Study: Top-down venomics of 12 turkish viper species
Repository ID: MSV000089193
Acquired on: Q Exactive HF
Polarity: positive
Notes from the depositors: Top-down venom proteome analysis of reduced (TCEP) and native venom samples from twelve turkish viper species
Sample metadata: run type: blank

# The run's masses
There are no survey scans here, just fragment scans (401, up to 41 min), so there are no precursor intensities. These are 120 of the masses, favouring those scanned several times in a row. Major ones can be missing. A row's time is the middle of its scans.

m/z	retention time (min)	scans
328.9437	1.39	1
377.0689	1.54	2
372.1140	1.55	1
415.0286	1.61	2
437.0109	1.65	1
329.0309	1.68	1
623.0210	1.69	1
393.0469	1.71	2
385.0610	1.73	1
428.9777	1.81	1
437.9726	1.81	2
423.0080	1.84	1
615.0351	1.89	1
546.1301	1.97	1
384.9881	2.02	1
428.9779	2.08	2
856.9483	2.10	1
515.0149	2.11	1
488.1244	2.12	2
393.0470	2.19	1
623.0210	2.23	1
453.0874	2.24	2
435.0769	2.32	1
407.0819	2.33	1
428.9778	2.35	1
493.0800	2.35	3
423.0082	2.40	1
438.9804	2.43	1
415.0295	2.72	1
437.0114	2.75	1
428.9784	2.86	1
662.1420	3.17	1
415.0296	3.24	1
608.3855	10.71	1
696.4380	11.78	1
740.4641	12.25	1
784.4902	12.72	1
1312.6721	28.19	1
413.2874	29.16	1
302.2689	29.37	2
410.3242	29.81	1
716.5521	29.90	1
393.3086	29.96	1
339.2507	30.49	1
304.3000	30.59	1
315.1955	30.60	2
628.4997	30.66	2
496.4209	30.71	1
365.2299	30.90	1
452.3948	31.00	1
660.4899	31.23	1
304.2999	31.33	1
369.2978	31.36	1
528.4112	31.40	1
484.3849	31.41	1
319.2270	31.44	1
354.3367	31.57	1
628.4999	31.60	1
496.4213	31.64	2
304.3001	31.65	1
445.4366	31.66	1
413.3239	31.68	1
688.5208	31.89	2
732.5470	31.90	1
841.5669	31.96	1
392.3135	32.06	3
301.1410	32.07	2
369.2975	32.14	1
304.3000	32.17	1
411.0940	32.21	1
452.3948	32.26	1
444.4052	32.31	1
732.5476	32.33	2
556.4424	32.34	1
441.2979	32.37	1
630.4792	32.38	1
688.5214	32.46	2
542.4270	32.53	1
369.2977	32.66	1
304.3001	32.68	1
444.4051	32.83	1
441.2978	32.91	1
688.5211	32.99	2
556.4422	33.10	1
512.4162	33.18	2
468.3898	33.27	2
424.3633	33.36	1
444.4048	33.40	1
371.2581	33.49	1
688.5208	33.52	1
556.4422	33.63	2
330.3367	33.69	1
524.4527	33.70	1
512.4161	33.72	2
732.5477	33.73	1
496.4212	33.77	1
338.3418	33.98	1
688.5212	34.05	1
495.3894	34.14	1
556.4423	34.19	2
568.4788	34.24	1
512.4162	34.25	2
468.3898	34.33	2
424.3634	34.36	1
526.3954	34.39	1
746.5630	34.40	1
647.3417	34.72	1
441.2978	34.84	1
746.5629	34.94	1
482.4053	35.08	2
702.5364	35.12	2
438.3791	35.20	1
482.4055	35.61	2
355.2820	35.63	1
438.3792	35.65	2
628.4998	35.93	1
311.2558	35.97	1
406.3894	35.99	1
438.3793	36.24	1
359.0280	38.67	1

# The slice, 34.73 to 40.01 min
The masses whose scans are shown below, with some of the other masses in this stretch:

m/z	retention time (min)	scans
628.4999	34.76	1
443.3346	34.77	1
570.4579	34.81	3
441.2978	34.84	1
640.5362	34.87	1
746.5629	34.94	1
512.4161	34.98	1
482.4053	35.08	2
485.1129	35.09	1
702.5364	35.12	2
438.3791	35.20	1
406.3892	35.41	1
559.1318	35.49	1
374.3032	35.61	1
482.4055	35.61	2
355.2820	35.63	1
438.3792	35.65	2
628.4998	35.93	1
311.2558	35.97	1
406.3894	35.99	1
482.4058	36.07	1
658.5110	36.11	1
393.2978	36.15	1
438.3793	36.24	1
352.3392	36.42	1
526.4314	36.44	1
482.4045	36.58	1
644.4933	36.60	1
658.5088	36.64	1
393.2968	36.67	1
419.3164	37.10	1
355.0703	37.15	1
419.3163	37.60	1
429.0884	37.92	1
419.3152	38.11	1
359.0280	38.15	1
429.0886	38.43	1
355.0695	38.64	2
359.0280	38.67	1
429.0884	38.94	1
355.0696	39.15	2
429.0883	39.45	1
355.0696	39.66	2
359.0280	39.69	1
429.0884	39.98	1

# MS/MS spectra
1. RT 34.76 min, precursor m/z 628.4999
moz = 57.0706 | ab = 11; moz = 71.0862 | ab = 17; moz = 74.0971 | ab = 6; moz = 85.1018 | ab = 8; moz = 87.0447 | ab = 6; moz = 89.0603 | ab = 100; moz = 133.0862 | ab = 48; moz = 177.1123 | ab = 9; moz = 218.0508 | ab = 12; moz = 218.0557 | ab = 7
Composition C32H70NO10+; not identified further. Likely class: Organooxygen compounds.
Peak assignments: m/z 218.0508 C4H12NO9+; m/z 89.0603 C4H9O2+; m/z 87.0447 C4H7O2+; m/z 85.1018 C6H13+; m/z 71.0862 C5H11+; m/z 57.0706 C4H9+

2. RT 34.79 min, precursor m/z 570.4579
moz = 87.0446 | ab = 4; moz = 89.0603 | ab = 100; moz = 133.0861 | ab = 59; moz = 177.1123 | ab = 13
Likely formula C29H60O9 ([M+NH4]+, ion C29H64NO9+). Likely class: Organooxygen compounds.
Peak assignments: m/z 89.0603 C4H9O2+; m/z 87.0446 C4H7O2+
Ranked candidates for C29H60O9 [M+NH4]+: CCCCCCCCCCCC(C)OCCOCCOCCOCCOCCOCCOCCOCCO: 26%; CCCCCCCCCCCCCOCCOCCOCCOCCOCCOCCOCCOCCO: 14%; CCCCCCCCCCC(CC)OCCOCCOCCOCCOCCOCCOCCOCCO (in silico): 4%; CCCCCCC(CCCCCC)OCCOCCOCCOCCOCCOCCOCCOCCO (in silico): 3%; other: 53%

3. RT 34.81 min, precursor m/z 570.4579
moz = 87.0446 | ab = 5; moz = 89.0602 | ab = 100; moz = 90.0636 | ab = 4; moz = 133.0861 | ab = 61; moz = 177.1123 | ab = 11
Likely formula C29H60O9 ([M+NH4]+, ion C29H64NO9+). Likely class: Organooxygen compounds.
Peak assignments: m/z 89.0602 C4H9O2+; m/z 87.0446 C4H7O2+
Ranked candidates for C29H60O9 [M+NH4]+: CCCCCCCCCCCC(C)OCCOCCOCCOCCOCCOCCOCCOCCO: 26%; CCCCCCCCCCCCCOCCOCCOCCOCCOCCOCCOCCOCCO: 14%; CCCCCCCCCCC(CC)OCCOCCOCCOCCOCCOCCOCCOCCO (in silico): 4%; CCCCCCC(CCCCCC)OCCOCCOCCOCCOCCOCCOCCOCCO (in silico): 3%; other: 53%

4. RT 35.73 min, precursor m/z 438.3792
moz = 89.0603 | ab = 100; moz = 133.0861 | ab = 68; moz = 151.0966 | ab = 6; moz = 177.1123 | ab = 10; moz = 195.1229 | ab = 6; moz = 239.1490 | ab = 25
Likely formula C23H48O6 ([M+NH4]+, ion C23H52NO6+). Likely class: Organooxygen compounds.
Peak assignments: m/z 239.1490 C10H23O6+; m/z 195.1229 C8H19O5+; m/z 151.0966 C6H15O4+
Ranked candidates for C23H48O6 [M+NH4]+: 2-[2-[2-[2-(2-tridecoxyethoxy)ethoxy]ethoxy]ethoxy]ethanol, CCCCCCCCCCCCCOCCOCCOCCOCCOCCO: 13%; CCCCCCCCCCCC(C)OCCOCCOCCOCCOCCO (in silico): 8%; CCCCCCCC(CCCCC)OCCOCCOCCOCCOCCO: 3%; other: 76%

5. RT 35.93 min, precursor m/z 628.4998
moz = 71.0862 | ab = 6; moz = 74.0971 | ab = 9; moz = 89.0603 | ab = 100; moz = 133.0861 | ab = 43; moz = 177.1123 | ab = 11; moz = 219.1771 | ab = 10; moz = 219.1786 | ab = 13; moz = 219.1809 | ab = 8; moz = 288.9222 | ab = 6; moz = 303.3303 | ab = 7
Tentatively CCCCCCCCCCCCCCOCCOCCOCCOCCOCCOCCOCCOCCOCCO or a related isomer (C32H66O10, [M+NH4]+). Likely class: Organooxygen compounds.
Peak assignments: m/z 89.0603 C4H9O2+; m/z 71.0862 C5H11+
Ranked candidates for C32H66O10 [M+NH4]+: CCCCCCCCCCCCCCOCCOCCOCCOCCOCCOCCOCCOCCOCCO: 31%; other: 69%

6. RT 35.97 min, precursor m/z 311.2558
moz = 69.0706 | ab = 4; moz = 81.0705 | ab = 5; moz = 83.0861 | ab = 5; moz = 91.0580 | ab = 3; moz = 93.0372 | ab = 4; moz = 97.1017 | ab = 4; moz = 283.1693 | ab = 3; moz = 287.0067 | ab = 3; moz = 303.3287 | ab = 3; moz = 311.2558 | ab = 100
Small ions: 97.1017 C7H13+, 83.0861 C6H11+, 81.0705 C6H9+, 69.0706 C5H9+.

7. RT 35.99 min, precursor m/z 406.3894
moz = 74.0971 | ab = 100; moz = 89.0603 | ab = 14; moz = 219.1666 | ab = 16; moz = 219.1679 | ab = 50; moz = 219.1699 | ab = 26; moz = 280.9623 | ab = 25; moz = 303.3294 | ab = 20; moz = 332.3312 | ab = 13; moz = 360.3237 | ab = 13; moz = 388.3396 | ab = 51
Small ions: 89.0603 C4H9O2+, 74.0971 C4H12N+.

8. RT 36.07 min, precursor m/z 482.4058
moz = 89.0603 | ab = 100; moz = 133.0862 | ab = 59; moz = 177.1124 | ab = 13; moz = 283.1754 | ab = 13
Likely formula C25H52O7 ([M+NH4]+, ion C25H56NO7+). Likely class: Organooxygen compounds.
Peak assignments: m/z 283.1754 C12H27O7+
Ranked candidates for C25H52O7 [M+NH4]+: CCCCCCCCCCCCCOCCOCCOCCOCCOCCOCCO: 27%; CCCCCCCCCCCC(C)OCCOCCOCCOCCOCCOCCO (in silico): 8%; other: 65%

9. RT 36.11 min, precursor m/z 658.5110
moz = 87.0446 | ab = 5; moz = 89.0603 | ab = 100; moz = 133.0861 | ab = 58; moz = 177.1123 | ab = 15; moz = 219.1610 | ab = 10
Likely formula C33H68O11 ([M+NH4]+, ion C33H72NO11+). Likely class: Organooxygen compounds.
Peak assignments: m/z 89.0603 C4H9O2+; m/z 87.0446 C4H7O2+
Ranked candidates for C33H68O11 [M+NH4]+: C13-Alcohol-10-ethoxylate, CCCCCCCCCCCCCOCCOCCOCCOCCOCCOCCOCCOCCOCCOCCO: 23%; CCCCCCCCCCCC(C)OCCOCCOCCOCCOCCOCCOCCOCCOCCOCCO: 20%; CC(C)CCCCCCCCCCOCCOCCOCCOCCOCCOCCOCCOCCOCCOCCO: 5%; other: 52%

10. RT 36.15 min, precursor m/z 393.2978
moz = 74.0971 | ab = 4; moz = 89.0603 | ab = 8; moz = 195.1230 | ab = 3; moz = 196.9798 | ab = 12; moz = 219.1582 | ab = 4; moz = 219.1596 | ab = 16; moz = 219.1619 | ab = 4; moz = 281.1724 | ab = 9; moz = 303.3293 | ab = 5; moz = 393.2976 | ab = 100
Tentative composition C22H42NaO4+.

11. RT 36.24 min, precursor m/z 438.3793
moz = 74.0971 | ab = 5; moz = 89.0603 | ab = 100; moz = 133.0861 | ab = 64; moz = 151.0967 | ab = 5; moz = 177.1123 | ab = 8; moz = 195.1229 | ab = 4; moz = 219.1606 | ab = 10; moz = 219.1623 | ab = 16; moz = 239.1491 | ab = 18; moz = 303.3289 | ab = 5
Likely formula C23H48O6 ([M+NH4]+, ion C23H52NO6+). Likely class: Organooxygen compounds.
Peak assignments: m/z 239.1491 C10H23O6+; m/z 219.1606 C11H23O4+; m/z 195.1229 C8H19O5+; m/z 151.0967 C6H15O4+
Ranked candidates for C23H48O6 [M+NH4]+: 2-[2-[2-[2-(2-tridecoxyethoxy)ethoxy]ethoxy]ethoxy]ethanol, CCCCCCCCCCCCCOCCOCCOCCOCCOCCO: 19%; CCCCCCCCCCCC(C)OCCOCCOCCOCCOCCO (in silico): 13%; other: 68%

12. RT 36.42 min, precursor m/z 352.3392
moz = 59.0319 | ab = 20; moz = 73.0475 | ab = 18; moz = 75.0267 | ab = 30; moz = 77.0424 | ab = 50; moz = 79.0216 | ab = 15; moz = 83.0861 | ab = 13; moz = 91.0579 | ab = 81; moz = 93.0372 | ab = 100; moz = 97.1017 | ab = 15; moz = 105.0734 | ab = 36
Small ions: 97.1017 C7H13+, 83.0861 C6H11+.

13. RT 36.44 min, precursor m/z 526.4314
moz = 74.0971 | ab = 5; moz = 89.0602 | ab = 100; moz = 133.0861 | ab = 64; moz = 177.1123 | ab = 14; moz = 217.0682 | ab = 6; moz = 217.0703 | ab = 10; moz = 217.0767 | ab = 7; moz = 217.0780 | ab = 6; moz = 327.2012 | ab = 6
Tentative composition C27H60NO8+. Likely class: Organooxygen compounds.
Peak assignments: m/z 327.2012 C14H31O8+
Ranked candidates for C27H56O8 [M+NH4]+: CCCCCCCCCCCCCOCCOCCOCCOCCOCCOCCOCCO: 12%; CC(C)CCCCCCCCCCOCCOCCOCCOCCOCCOCCOCCO: 3%; CCCCCCCCCCCC(C)OCCOCCOCCOCCOCCOCCOCCO (in silico): 3%; other: 82%

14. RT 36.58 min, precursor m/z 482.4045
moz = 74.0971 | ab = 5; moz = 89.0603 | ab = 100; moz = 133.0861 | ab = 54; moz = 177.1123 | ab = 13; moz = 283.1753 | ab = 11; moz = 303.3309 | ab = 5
Likely formula C25H52O7 ([M+NH4]+, ion C25H56NO7+). Likely class: Organooxygen compounds.
Peak assignments: m/z 283.1753 C12H27O7+
Ranked candidates for C25H52O7 [M+NH4]+: CCCCCCCCCCCCCOCCOCCOCCOCCOCCOCCO: 27%; CCCCCCCCCCCC(C)OCCOCCOCCOCCOCCOCCO (in silico): 8%; other: 65%

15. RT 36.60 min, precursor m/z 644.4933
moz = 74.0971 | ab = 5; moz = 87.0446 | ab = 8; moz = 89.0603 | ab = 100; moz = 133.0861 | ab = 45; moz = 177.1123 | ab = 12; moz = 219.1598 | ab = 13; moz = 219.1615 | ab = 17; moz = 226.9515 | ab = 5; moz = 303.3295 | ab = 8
Tentatively CCCCCCCCCCCCOCCOCCOCCOCCOCCOCCOCCOCCOCCOCCO or a related isomer (C32H66O11, [M+NH4]+). Likely class: Organooxygen compounds.
Peak assignments: m/z 219.1615 C14H21NO+•; m/z 219.1598 C11H23O4+; m/z 89.0603 C4H9O2+; m/z 87.0446 C4H7O2+
Ranked candidates for C32H66O11 [M+NH4]+: CCCCCCCCCCCCOCCOCCOCCOCCOCCOCCOCCOCCOCCOCCO: 36%; other: 64%

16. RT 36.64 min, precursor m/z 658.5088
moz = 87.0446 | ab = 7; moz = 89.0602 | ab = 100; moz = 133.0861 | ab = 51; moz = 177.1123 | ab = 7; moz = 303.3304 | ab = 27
Likely formula C33H68O11 ([M+NH4]+, ion C33H72NO11+). Likely class: Organooxygen compounds.
Peak assignments: m/z 89.0602 C4H9O2+; m/z 87.0446 C4H7O2+
Ranked candidates for C33H68O11 [M+NH4]+: C13-Alcohol-10-ethoxylate, CCCCCCCCCCCCCOCCOCCOCCOCCOCCOCCOCCOCCOCCOCCO: 22%; CCCCCCCCCCCC(C)OCCOCCOCCOCCOCCOCCOCCOCCOCCOCCO: 20%; CC(C)CCCCCCCCCCOCCOCCOCCOCCOCCOCCOCCOCCOCCOCCO: 5%; other: 53%

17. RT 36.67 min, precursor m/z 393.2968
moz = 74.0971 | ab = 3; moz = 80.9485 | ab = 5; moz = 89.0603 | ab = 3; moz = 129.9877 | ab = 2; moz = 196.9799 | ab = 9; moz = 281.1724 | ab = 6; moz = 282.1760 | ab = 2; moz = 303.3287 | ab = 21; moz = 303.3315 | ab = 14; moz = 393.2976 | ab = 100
Small ions: 89.0603 C4H9O2+, 74.0971 C4H12N+.

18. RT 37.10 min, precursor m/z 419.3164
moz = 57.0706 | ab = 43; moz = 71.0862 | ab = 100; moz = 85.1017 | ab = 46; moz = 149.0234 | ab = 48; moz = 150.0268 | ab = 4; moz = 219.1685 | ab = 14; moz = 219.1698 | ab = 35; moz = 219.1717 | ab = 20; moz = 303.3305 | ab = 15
Likely formula C26H42O4 ([M+H]+, ion C26H43O4+). Likely class: Benzene and substituted derivatives. A better scan would help confirm this.
Peak assignments: m/z 149.0234 C8H5O3+; m/z 85.1017 C6H13+; m/z 71.0862 C5H11+; m/z 57.0706 C4H9+
Ranked candidates for C26H42O4 [M+H]+: Diisononyl phthalate, CC(C)CCCCCCOC(=O)c1ccccc1C(=O)OCCCCCCC(C)C: 20%; Maxacalcitol, C=C1C(=CC=C2CCCC3(C)C2CCC3C(C)OCCC(C)(C)O)CC(O)CC1O: 15%; Bis(3,5,5-trimethylhexyl) phthalate, CC(CCOC(=O)c1ccccc1C(=O)OCCC(C)CC(C)(C)C)CC(C)(C)C: 6%; CC(C)CCCCCCCOC(=O)c1ccccc1C(=O)OCCCCCC(C)C: 4%; bis(3,3,5-trimethylhexyl) benzene-1,2-dicarboxylate, CC(C)CC(C)(C)CCOC(=O)c1ccccc1C(=O)OCCC(C)(C)CC(C)C: 3%; other: 52%

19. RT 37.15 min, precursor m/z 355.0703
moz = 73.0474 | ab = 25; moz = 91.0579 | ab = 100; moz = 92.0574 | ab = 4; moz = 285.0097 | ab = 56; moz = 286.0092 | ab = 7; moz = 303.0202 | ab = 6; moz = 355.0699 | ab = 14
Likely siloxane background ion.

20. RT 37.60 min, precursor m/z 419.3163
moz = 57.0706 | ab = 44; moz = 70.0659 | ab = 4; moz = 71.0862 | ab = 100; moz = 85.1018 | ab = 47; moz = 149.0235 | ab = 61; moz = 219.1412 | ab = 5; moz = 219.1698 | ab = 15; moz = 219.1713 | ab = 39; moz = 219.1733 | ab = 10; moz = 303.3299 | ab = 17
Likely formula C26H42O4 ([M+H]+, ion C26H43O4+). A better scan would help confirm this.
Peak assignments: m/z 149.0235 C8H5O3+; m/z 85.1018 C6H13+; m/z 71.0862 C5H11+; m/z 57.0706 C4H9+
Ranked candidates for C26H42O4 [M+H]+: Maxacalcitol, C=C1C(=CC=C2CCCC3(C)C2CCC3C(C)OCCC(C)(C)O)CC(O)CC1O: 29%; Diisononyl phthalate, CC(C)CCCCCCOC(=O)c1ccccc1C(=O)OCCCCCCC(C)C: 11%; Octyl decyl phthalate, CCCCCCCCCCOC(=O)c1ccccc1C(=O)OCCCCCCCC: 6%; Dinonyl phthalate, CCCCCCCCCOC(=O)c1ccccc1C(=O)OCCCCCCCCC: 3%; Bis(3,5,5-trimethylhexyl) phthalate, CC(CCOC(=O)c1ccccc1C(=O)OCCC(C)CC(C)(C)C)CC(C)(C)C: 3%; other: 48%

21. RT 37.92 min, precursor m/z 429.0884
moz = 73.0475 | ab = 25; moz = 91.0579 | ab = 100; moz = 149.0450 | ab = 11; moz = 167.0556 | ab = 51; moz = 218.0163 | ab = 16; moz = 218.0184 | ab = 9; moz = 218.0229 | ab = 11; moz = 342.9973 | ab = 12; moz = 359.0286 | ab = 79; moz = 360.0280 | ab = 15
Likely siloxane background ion.

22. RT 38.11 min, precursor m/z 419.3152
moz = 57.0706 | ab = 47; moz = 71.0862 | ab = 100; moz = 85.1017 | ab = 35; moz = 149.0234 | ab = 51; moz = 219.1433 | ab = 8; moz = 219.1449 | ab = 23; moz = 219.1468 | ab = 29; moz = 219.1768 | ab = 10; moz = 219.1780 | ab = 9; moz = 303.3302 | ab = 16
Likely formula C26H42O4 ([M+H]+, ion C26H43O4+). Likely class: Benzene and substituted derivatives. A better scan would help confirm this.
Peak assignments: m/z 149.0234 C8H5O3+; m/z 85.1017 C6H13+; m/z 71.0862 C5H11+; m/z 57.0706 C4H9+
Ranked candidates for C26H42O4 [M+H]+: Maxacalcitol, C=C1C(=CC=C2CCCC3(C)C2CCC3C(C)OCCC(C)(C)O)CC(O)CC1O: 23%; Diisononyl phthalate, CC(C)CCCCCCOC(=O)c1ccccc1C(=O)OCCCCCCC(C)C: 9%; Octyl decyl phthalate, CCCCCCCCCCOC(=O)c1ccccc1C(=O)OCCCCCCCC: 5%; other: 63%

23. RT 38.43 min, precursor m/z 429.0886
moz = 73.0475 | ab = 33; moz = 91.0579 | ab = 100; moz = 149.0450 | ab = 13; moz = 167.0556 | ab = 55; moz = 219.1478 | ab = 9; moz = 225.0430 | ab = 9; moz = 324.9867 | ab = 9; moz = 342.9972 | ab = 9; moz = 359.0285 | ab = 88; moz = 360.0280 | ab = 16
Likely siloxane background ion.

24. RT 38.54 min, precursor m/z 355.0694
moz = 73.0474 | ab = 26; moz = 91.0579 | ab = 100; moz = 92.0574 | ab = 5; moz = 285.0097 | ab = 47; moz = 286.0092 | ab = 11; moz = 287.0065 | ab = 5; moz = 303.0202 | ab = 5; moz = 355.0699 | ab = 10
Likely siloxane background ion.

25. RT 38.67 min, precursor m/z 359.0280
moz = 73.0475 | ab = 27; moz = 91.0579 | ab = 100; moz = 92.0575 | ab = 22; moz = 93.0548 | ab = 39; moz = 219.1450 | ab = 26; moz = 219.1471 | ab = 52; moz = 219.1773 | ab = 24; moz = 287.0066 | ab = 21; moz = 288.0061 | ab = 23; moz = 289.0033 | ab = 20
Small ions: 93.0548 C3H9O3+.

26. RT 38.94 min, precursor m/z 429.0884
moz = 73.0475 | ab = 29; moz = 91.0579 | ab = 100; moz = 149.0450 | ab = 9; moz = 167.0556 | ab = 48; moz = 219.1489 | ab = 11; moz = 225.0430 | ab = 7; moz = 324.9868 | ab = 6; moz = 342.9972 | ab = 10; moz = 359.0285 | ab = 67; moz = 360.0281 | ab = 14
Likely siloxane background ion.

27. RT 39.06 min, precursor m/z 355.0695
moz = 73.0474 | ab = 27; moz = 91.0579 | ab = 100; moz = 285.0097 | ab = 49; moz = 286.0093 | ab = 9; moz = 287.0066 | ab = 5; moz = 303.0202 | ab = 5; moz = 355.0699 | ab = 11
Likely siloxane background ion.

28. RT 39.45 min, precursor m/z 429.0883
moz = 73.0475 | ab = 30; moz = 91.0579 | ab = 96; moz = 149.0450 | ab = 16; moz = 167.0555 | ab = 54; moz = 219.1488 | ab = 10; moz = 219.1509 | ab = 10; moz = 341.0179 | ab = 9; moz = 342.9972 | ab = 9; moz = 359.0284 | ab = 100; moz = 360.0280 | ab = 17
Likely siloxane background ion.

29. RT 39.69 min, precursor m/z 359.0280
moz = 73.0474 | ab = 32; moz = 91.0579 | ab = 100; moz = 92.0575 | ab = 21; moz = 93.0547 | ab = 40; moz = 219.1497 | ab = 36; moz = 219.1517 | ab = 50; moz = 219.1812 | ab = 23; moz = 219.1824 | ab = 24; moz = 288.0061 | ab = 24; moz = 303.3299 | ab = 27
Small ions: 93.0547 C3H9O3+.

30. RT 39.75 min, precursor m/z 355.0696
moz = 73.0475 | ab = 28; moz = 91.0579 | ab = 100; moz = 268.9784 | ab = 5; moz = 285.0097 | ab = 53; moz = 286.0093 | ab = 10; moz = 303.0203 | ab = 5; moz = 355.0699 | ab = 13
Likely siloxane background ion.

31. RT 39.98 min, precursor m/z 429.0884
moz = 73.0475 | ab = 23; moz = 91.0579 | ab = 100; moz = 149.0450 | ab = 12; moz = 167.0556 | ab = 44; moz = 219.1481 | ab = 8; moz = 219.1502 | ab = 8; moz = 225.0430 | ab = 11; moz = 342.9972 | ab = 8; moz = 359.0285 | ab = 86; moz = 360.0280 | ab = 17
Likely siloxane background ion.

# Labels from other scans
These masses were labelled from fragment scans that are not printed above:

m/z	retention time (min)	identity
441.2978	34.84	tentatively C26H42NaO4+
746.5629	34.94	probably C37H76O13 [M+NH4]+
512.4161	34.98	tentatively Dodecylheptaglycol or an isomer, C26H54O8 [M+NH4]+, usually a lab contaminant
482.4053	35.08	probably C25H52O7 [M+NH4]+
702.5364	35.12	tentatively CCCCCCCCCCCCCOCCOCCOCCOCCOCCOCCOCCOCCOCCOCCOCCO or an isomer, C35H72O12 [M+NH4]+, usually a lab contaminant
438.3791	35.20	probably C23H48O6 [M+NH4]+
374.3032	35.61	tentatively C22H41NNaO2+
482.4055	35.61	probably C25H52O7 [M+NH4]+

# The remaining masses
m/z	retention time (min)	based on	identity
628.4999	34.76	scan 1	C32H70NO10+
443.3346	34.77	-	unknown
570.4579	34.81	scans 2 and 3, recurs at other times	probably C29H60O9 [M+NH4]+ (perhaps background, or a peak's tail)
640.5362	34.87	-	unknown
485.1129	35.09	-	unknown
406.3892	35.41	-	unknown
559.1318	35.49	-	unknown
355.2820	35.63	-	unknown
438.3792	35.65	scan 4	probably C23H48O6 [M+NH4]+
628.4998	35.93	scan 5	tentatively CCCCCCCCCCCCCCOCCOCCOCCOCCOCCOCCOCCOCCOCCO or an isomer, C32H66O10 [M+NH4]+, usually a lab contaminant
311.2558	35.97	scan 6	unknown
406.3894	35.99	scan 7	unknown
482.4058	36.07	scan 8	probably C25H52O7 [M+NH4]+
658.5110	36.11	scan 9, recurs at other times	probably C33H68O11 [M+NH4]+ (perhaps background, or a peak's tail)
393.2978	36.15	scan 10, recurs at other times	tentatively C22H42NaO4+ (perhaps background, or a peak's tail)
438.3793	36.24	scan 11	probably C23H48O6 [M+NH4]+
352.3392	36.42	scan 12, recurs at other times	unknown (perhaps background, or a peak's tail)
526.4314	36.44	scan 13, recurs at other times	tentatively C27H60NO8+ (perhaps background, or a peak's tail)
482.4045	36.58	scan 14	probably C25H52O7 [M+NH4]+
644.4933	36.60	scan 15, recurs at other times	tentatively CCCCCCCCCCCCOCCOCCOCCOCCOCCOCCOCCOCCOCCOCCO or an isomer, C32H66O11 [M+NH4]+, usually a lab contaminant (perhaps background, or a peak's tail)
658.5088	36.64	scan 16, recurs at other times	probably C33H68O11 [M+NH4]+ (perhaps background, or a peak's tail)
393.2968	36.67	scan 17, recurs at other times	unknown (perhaps background, or a peak's tail)
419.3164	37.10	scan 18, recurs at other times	probably C26H42O4 [M+H]+ (perhaps background, or a peak's tail)
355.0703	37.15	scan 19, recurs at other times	probably a siloxane background ion (perhaps background, or a peak's tail)
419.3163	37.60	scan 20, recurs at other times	probably C26H42O4 [M+H]+ (perhaps background, or a peak's tail)
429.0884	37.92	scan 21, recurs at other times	probably a siloxane background ion (perhaps background, or a peak's tail)
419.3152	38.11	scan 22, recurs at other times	probably C26H42O4 [M+H]+ (perhaps background, or a peak's tail)
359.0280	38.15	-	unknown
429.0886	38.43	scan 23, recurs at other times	probably a siloxane background ion (perhaps background, or a peak's tail)
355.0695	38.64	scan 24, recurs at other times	probably a siloxane background ion (perhaps background, or a peak's tail)
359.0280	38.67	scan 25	unknown
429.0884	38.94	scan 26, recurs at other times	probably a siloxane background ion (perhaps background, or a peak's tail)
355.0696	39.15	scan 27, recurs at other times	probably a siloxane background ion (perhaps background, or a peak's tail)
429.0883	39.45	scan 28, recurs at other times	probably a siloxane background ion (perhaps background, or a peak's tail)
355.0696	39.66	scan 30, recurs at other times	probably a siloxane background ion (perhaps background, or a peak's tail)
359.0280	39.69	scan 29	unknown
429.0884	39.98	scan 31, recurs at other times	probably a siloxane background ion (perhaps background, or a peak's tail)